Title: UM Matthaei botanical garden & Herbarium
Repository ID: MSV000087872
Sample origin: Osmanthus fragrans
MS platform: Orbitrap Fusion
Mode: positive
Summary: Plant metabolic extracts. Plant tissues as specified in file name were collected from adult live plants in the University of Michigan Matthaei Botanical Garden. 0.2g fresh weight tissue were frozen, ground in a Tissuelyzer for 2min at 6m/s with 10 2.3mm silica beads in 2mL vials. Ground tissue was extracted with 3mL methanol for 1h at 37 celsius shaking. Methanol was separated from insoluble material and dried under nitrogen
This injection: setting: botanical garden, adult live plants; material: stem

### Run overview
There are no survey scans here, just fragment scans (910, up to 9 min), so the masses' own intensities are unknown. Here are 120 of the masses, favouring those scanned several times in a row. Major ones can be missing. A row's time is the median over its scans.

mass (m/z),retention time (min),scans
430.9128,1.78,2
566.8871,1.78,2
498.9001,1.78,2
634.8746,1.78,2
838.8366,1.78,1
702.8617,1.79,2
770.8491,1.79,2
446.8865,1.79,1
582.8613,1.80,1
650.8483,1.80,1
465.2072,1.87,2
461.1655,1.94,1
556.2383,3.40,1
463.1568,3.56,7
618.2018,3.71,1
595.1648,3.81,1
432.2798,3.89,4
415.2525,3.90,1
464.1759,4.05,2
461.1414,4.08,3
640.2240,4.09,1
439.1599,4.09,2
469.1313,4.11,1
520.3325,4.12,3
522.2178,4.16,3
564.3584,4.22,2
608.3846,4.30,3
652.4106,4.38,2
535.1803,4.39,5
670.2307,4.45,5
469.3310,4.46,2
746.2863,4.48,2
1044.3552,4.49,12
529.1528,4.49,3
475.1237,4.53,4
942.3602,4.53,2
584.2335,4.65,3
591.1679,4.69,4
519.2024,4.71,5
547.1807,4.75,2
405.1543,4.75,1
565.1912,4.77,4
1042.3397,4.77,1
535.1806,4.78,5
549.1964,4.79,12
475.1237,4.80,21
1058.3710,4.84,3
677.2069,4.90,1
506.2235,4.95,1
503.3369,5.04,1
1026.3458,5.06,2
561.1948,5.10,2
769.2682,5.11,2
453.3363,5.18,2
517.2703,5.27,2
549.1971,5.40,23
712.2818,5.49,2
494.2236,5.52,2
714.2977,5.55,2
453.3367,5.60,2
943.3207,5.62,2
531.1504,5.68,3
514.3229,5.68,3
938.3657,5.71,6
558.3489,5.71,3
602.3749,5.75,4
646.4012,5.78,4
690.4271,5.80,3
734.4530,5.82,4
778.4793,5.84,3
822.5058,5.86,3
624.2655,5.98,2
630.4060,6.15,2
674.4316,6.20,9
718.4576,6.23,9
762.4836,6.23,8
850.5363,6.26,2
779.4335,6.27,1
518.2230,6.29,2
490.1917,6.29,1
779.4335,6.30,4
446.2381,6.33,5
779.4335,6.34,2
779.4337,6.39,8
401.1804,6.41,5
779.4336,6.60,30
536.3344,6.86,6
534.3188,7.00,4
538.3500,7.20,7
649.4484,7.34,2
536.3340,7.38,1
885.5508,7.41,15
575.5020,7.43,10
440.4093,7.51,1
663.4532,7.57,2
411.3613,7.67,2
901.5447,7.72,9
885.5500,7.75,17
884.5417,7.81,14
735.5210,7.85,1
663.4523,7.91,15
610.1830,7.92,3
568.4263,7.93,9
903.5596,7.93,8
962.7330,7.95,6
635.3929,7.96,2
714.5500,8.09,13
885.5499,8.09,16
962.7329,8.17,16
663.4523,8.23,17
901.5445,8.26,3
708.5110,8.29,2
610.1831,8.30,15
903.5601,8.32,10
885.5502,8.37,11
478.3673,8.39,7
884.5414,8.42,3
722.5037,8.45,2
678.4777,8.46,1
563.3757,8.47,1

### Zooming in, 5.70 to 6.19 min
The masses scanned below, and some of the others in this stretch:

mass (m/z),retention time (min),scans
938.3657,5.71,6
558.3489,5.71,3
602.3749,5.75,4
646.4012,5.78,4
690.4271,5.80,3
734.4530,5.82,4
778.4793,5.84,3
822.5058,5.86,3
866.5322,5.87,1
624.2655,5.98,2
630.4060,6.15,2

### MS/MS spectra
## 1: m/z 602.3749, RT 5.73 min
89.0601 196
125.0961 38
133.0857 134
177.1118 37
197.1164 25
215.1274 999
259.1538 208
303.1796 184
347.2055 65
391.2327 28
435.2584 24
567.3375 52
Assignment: Ion C27H56NO13+, likely [M+NH4]+ of C27H52O13; structure open. Confidence 0.97.
Fragment ions:
  567.3375: C27H51O12+ (loss of H2O + NH3)
  303.1796: C15H27O6+
  259.1538: C13H23O5+
  215.1274: C11H19O4+
  133.0857: C6H13O3+
  89.0601: C4H9O2+
Structure candidates for C27H52O13 [M+NH4]+, most likely first:
  15% O=C(O)CCCCCCCC(=O)OCCOCCOCCOCCOCCOCCOCCOCCOCCO (in silico)
  7% O=C(CCCCCCCC(=O)OCCOCCOCCOCCOCCO)OCCOCCOCCOCCO (in silico)
  78% not listed

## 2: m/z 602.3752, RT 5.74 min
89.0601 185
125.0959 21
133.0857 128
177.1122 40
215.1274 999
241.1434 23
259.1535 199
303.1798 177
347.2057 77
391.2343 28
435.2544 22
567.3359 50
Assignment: Ion C27H56NO13+, likely [M+NH4]+ of C27H52O13; structure open. Confidence 0.98.
Fragment ions:
  567.3359: C27H51O12+ (loss of H2O + NH3)
  303.1798: C15H27O6+
  259.1535: C13H23O5+
  215.1274: C11H19O4+
  133.0857: C6H13O3+
  89.0601: C4H9O2+
Structure candidates for C27H52O13 [M+NH4]+, most likely first:
  15% O=C(O)CCCCCCCC(=O)OCCOCCOCCOCCOCCOCCOCCOCCOCCO (in silico)
  7% O=C(CCCCCCCC(=O)OCCOCCOCCOCCOCCO)OCCOCCOCCOCCO (in silico)
  78% not listed

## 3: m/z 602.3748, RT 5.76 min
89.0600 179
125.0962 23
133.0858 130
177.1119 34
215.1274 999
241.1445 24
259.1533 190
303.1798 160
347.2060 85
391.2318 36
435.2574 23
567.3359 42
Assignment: Ion C27H56NO13+, likely [M+NH4]+ of C27H52O13; structure open. Confidence 0.98.
Fragment ions:
  567.3359: C27H51O12+ (loss of H2O + NH3)
  303.1798: C15H27O6+
  259.1533: C13H23O5+
  215.1274: C11H19O4+
  133.0858: C6H13O3+
  89.0600: C4H9O2+
Structure candidates for C27H52O13 [M+NH4]+, most likely first:
  15% O=C(O)CCCCCCCC(=O)OCCOCCOCCOCCOCCOCCOCCOCCOCCO (in silico)
  7% O=C(CCCCCCCC(=O)OCCOCCOCCOCCOCCO)OCCOCCOCCOCCO (in silico)
  78% not listed

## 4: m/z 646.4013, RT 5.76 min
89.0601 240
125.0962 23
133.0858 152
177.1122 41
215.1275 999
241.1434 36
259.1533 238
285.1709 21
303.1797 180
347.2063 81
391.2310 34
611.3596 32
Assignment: Ion C29H60NO14+, likely [M+NH4]+ of C29H56O14; structure open. Confidence 0.98.
Fragment ions:
  347.2063: C17H31O7+
  303.1797: C15H27O6+
  259.1533: C13H23O5+
  215.1275: C11H19O4+
  177.1122: C8H17O4+
  133.0858: C6H13O3+
  89.0601: C4H9O2+
Structure candidates for C29H56O14 [M+NH4]+, most likely first:
  16% O=C(O)CCCCCCCC(=O)OCCOCCOCCOCCOCCOCCOCCOCCOCCOCCO (in silico)
  84% not listed

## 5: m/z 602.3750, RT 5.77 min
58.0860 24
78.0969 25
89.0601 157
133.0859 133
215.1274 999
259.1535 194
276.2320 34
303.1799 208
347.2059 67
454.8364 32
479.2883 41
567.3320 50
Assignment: Ion C27H56NO13+, likely [M+NH4]+ of C27H52O13; structure open. Confidence 0.96.
Fragment ions:
  303.1799: C15H27O6+
  259.1535: C13H23O5+
  215.1274: C11H19O4+
  133.0859: C6H13O3+
  89.0601: C4H9O2+
Structure candidates for C27H52O13 [M+NH4]+, most likely first:
  15% O=C(O)CCCCCCCC(=O)OCCOCCOCCOCCOCCOCCOCCOCCOCCO (in silico)
  7% O=C(CCCCCCCC(=O)OCCOCCOCCOCCOCCO)OCCOCCOCCOCCO (in silico)
  78% not listed

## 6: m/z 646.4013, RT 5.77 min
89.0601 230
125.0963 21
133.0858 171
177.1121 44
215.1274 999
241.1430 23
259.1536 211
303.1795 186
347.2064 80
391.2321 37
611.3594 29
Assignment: Ion C29H60NO14+, likely [M+NH4]+ of C29H56O14; structure open. Confidence 0.99.
Fragment ions:
  347.2064: C17H31O7+
  303.1795: C15H27O6+
  259.1536: C13H23O5+
  215.1274: C11H19O4+
  177.1121: C8H17O4+
  133.0858: C6H13O3+
  89.0601: C4H9O2+
Structure candidates for C29H56O14 [M+NH4]+, most likely first:
  16% O=C(O)CCCCCCCC(=O)OCCOCCOCCOCCOCCOCCOCCOCCOCCOCCO (in silico)
  84% not listed

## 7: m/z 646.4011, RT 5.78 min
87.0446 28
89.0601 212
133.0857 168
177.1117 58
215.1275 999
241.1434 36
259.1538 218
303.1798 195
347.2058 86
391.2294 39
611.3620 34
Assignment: Ion C29H60NO14+, likely [M+NH4]+ of C29H56O14; structure open. Confidence 0.99.
Fragment ions:
  347.2058: C17H31O7+
  303.1798: C15H27O6+
  259.1538: C13H23O5+
  215.1275: C11H19O4+
  177.1117: C8H17O4+
  133.0857: C6H13O3+
  89.0601: C4H9O2+
Structure candidates for C29H56O14 [M+NH4]+, most likely first:
  16% O=C(O)CCCCCCCC(=O)OCCOCCOCCOCCOCCOCCOCCOCCOCCOCCO (in silico)
  84% not listed

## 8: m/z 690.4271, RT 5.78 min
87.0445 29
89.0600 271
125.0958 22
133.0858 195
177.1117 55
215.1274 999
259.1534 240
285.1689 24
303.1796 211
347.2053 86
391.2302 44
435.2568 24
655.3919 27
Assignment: Ion C31H64NO15+, likely [M+NH4]+ of C31H60O15; structure open. Confidence 0.99.
Fragment ions:
  347.2053: C17H31O7+
  303.1796: C15H27O6+
  259.1534: C13H23O5+
  215.1274: C11H19O4+
  177.1117: C8H17O4+
  133.0858: C6H13O3+
  89.0600: C4H9O2+
Structure candidates for C31H60O15 [M+NH4]+, most likely first:
  20% O=C(O)CCCCCCCC(=O)OCCOCCOCCOCCOCCOCCOCCOCCOCCOCCOCCO (in silico)
  80% not listed

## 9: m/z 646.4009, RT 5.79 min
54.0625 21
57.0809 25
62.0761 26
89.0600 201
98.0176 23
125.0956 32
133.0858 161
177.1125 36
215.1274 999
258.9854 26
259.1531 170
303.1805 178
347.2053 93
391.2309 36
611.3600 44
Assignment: Ion C29H60NO14+, likely [M+NH4]+ of C29H56O14; structure open. Confidence 0.98.
Fragment ions:
  347.2053: C17H31O7+
  303.1805: C15H27O6+
  259.1531: C13H23O5+
  215.1274: C11H19O4+
  133.0858: C6H13O3+
  89.0600: C4H9O2+
Structure candidates for C29H56O14 [M+NH4]+, most likely first:
  16% O=C(O)CCCCCCCC(=O)OCCOCCOCCOCCOCCOCCOCCOCCOCCOCCO (in silico)
  84% not listed

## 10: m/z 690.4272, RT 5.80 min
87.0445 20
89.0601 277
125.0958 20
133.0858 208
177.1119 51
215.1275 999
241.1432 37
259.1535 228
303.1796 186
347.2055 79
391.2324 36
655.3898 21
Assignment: Ion C31H64NO15+, likely [M+NH4]+ of C31H60O15; structure open. Confidence 0.99.
Fragment ions:
  347.2055: C17H31O7+
  303.1796: C15H27O6+
  259.1535: C13H23O5+
  215.1275: C11H19O4+
  177.1119: C8H17O4+
  133.0858: C6H13O3+
  89.0601: C4H9O2+
Structure candidates for C31H60O15 [M+NH4]+, most likely first:
  20% O=C(O)CCCCCCCC(=O)OCCOCCOCCOCCOCCOCCOCCOCCOCCOCCOCCO (in silico)
  80% not listed

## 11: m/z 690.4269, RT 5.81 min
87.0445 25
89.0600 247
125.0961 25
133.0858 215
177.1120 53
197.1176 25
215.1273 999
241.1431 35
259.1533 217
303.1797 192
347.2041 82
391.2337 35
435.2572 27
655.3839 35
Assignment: Ion C31H64NO15+, likely [M+NH4]+ of C31H60O15; structure open. Confidence 0.98.
Fragment ions:
  303.1797: C15H27O6+
  259.1533: C13H23O5+
  215.1273: C11H19O4+
  177.1120: C8H17O4+
  133.0858: C6H13O3+
  89.0600: C4H9O2+
Structure candidates for C31H60O15 [M+NH4]+, most likely first:
  20% O=C(O)CCCCCCCC(=O)OCCOCCOCCOCCOCCOCCOCCOCCOCCOCCOCCO (in silico)
  80% not listed

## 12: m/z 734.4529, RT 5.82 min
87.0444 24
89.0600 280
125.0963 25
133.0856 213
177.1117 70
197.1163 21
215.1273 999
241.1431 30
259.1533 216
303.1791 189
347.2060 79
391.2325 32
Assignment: Ion C33H68NO16+, likely [M+NH4]+ of C33H64O16; structure open. Confidence 0.87.
Fragment ions:
  347.2060: C17H31O7+
  303.1791: C15H27O6+
  259.1533: C13H23O5+
  215.1273: C11H19O4+
  177.1117: C8H17O4+
  133.0856: C6H13O3+
  89.0600: C4H9O2+

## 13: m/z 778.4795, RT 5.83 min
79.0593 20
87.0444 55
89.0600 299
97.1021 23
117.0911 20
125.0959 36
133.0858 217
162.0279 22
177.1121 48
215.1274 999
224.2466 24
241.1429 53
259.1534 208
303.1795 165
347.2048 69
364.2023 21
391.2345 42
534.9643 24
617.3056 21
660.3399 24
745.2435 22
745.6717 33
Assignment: Ion C35H72NO17+, likely [M+NH4]+ of C35H68O17; structure open. Confidence 0.98.
Fragment ions:
  391.2345: C19H35O8+
  303.1795: C15H27O6+
  259.1534: C13H23O5+
  241.1429: C13H21O4+
  215.1274: C11H19O4+
  177.1121: C8H17O4+
  133.0858: C6H13O3+
  89.0600: C4H9O2+
  87.0444: C4H7O2+
Structure candidates for C35H68O17 [M+NH4]+, most likely first:
  22% O=C(O)CCCCCCCC(=O)OCCOCCOCCOCCOCCOCCOCCOCCOCCOCCOCCOCCOCCO (in silico)
  78% not listed

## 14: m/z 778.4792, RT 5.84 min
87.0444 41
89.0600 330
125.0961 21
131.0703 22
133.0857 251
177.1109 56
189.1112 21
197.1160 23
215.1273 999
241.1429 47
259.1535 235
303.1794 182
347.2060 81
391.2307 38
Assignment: Ion C35H72NO17+, likely [M+NH4]+ of C35H68O17; structure open. Confidence 0.99.
Fragment ions:
  347.2060: C17H31O7+
  303.1794: C15H27O6+
  259.1535: C13H23O5+
  241.1429: C13H21O4+
  215.1273: C11H19O4+
  133.0857: C6H13O3+
  89.0600: C4H9O2+
  87.0444: C4H7O2+
Structure candidates for C35H68O17 [M+NH4]+, most likely first:
  22% O=C(O)CCCCCCCC(=O)OCCOCCOCCOCCOCCOCCOCCOCCOCCOCCOCCOCCOCCO (in silico)
  78% not listed

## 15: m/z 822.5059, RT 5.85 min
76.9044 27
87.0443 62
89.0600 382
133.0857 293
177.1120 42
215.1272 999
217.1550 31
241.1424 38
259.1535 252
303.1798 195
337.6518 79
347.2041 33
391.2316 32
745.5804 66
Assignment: Ion C37H76NO18+, likely [M+NH4]+ of C37H72O18; structure open. Confidence 0.94.
Fragment ions:
  303.1798: C15H27O6+
  259.1535: C13H23O5+
  215.1272: C11H19O4+
  177.1120: C8H17O4+
  133.0857: C6H13O3+
  89.0600: C4H9O2+
  87.0443: C4H7O2+
Structure candidates for C37H72O18 [M+NH4]+, most likely first:
  17% O=C(O)CCCCCCCC(=O)OCCOCCOCCOCCOCCOCCOCCOCCOCCOCCOCCOCCOCCOCCO (in silico)
  83% not listed

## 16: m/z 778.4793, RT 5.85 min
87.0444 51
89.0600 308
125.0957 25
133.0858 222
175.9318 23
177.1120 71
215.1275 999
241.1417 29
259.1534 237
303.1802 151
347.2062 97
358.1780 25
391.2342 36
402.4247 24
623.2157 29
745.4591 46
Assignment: Ion C35H72NO17+, likely [M+NH4]+ of C35H68O17; structure open. Confidence 0.98.
Fragment ions:
  347.2062: C17H31O7+
  303.1802: C15H27O6+
  259.1534: C13H23O5+
  215.1275: C11H19O4+
  177.1120: C8H17O4+
  133.0858: C6H13O3+
  89.0600: C4H9O2+
  87.0444: C4H7O2+
Structure candidates for C35H68O17 [M+NH4]+, most likely first:
  22% O=C(O)CCCCCCCC(=O)OCCOCCOCCOCCOCCOCCOCCOCCOCCOCCOCCOCCOCCO (in silico)
  78% not listed

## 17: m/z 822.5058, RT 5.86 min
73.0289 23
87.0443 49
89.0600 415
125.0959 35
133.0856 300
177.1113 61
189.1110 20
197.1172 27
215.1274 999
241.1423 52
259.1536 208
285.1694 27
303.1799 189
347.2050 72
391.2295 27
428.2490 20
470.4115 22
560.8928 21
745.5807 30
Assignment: Ion C37H76NO18+, likely [M+NH4]+ of C37H72O18; structure open. Confidence 0.95.
Fragment ions:
  347.2050: C17H31O7+
  303.1799: C15H27O6+
  259.1536: C13H23O5+
  215.1274: C11H19O4+
  133.0856: C6H13O3+
  89.0600: C4H9O2+
  87.0443: C4H7O2+
Structure candidates for C37H72O18 [M+NH4]+, most likely first:
  17% O=C(O)CCCCCCCC(=O)OCCOCCOCCOCCOCCOCCOCCOCCOCCOCCOCCOCCOCCOCCO (in silico)
  83% not listed

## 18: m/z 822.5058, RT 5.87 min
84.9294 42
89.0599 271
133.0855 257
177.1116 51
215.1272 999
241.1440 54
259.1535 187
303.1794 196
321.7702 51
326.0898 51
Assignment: Ion C37H76NO18+, likely [M+NH4]+ of C37H72O18; structure open. Confidence 0.93.
Fragment ions:
  303.1794: C15H27O6+
  259.1535: C13H23O5+
  241.1440: C13H21O4+
  215.1272: C11H19O4+
  177.1116: C8H17O4+
  133.0855: C6H13O3+
  89.0599: C4H9O2+
Structure candidates for C37H72O18 [M+NH4]+, most likely first:
  17% O=C(O)CCCCCCCC(=O)OCCOCCOCCOCCOCCOCCOCCOCCOCCOCCOCCOCCOCCOCCO (in silico)
  83% not listed

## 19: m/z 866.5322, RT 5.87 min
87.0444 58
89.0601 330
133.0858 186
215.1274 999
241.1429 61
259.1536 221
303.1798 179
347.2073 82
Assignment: Ion C39H80NO19+, likely [M+NH4]+ of C39H76O19; structure open. Confidence 0.96.
Fragment ions:
  347.2073: C17H31O7+
  303.1798: C15H27O6+
  259.1536: C13H23O5+
  241.1429: C13H21O4+
  215.1274: C11H19O4+
  133.0858: C6H13O3+
  89.0601: C4H9O2+
  87.0444: C4H7O2+
Structure candidates for C39H76O19 [M+NH4]+, most likely first:
  20% O=C(O)CCCCCCCC(=O)OCCOCCOCCOCCOCCOCCOCCOCCOCCOCCOCCOCCOCCOCCOCCO (in silico)
  80% not listed

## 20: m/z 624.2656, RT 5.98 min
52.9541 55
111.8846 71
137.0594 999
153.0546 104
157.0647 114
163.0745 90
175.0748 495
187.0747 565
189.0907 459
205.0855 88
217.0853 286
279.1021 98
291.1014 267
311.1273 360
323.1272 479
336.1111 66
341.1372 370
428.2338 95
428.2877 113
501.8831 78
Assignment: Ion C30H42NO13+, likely [M+NH4]+ of C30H38O13; structure open. Confidence 0.87.
Fragment ions:
  341.1372: C20H21O5+
  323.1272: C20H19O4+
  311.1273: C19H19O4+
  291.1014: C19H15O3+
  279.1021: C18H15O3+
  217.0853: C13H13O3+
  205.0855: C12H13O3+
  189.0907: C12H13O2+
  187.0747: C12H11O2+
  175.0748: C11H11O2+
  157.0647: C11H9O+
  153.0546: C8H9O3+
  137.0594: C8H9O2+

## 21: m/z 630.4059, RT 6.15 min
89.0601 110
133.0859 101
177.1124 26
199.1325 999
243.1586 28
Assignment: Tentative composition C29H60NO13+. Confidence 0.54.
Fragment ions:
  199.1325: C11H19O3+
  133.0859: C6H13O3+
  89.0601: C4H9O2+

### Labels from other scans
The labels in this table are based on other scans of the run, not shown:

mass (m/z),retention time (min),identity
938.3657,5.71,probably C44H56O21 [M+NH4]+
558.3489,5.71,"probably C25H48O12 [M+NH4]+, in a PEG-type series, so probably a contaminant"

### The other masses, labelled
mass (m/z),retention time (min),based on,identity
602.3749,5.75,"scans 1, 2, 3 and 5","probably C27H52O13 [M+NH4]+, in a PEG-type series, so probably a contaminant"
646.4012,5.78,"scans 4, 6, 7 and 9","probably C29H56O14 [M+NH4]+, in a PEG-type series, so probably a contaminant"
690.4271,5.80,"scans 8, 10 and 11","probably C31H60O15 [M+NH4]+, in a PEG-type series, so probably a contaminant"
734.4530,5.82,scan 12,"probably C33H64O16 [M+NH4]+, in a PEG-type series, so probably a contaminant"
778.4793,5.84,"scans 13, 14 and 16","probably C35H68O17 [M+NH4]+, in a PEG-type series, so probably a contaminant"
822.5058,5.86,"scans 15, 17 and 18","probably C37H72O18 [M+NH4]+, in a PEG-type series, so probably a contaminant"
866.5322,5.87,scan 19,"probably C39H76O19 [M+NH4]+, in a PEG-type series, so probably a contaminant"
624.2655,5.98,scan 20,probably C30H38O13 [M+NH4]+
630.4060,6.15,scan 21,tentatively C29H60NO13+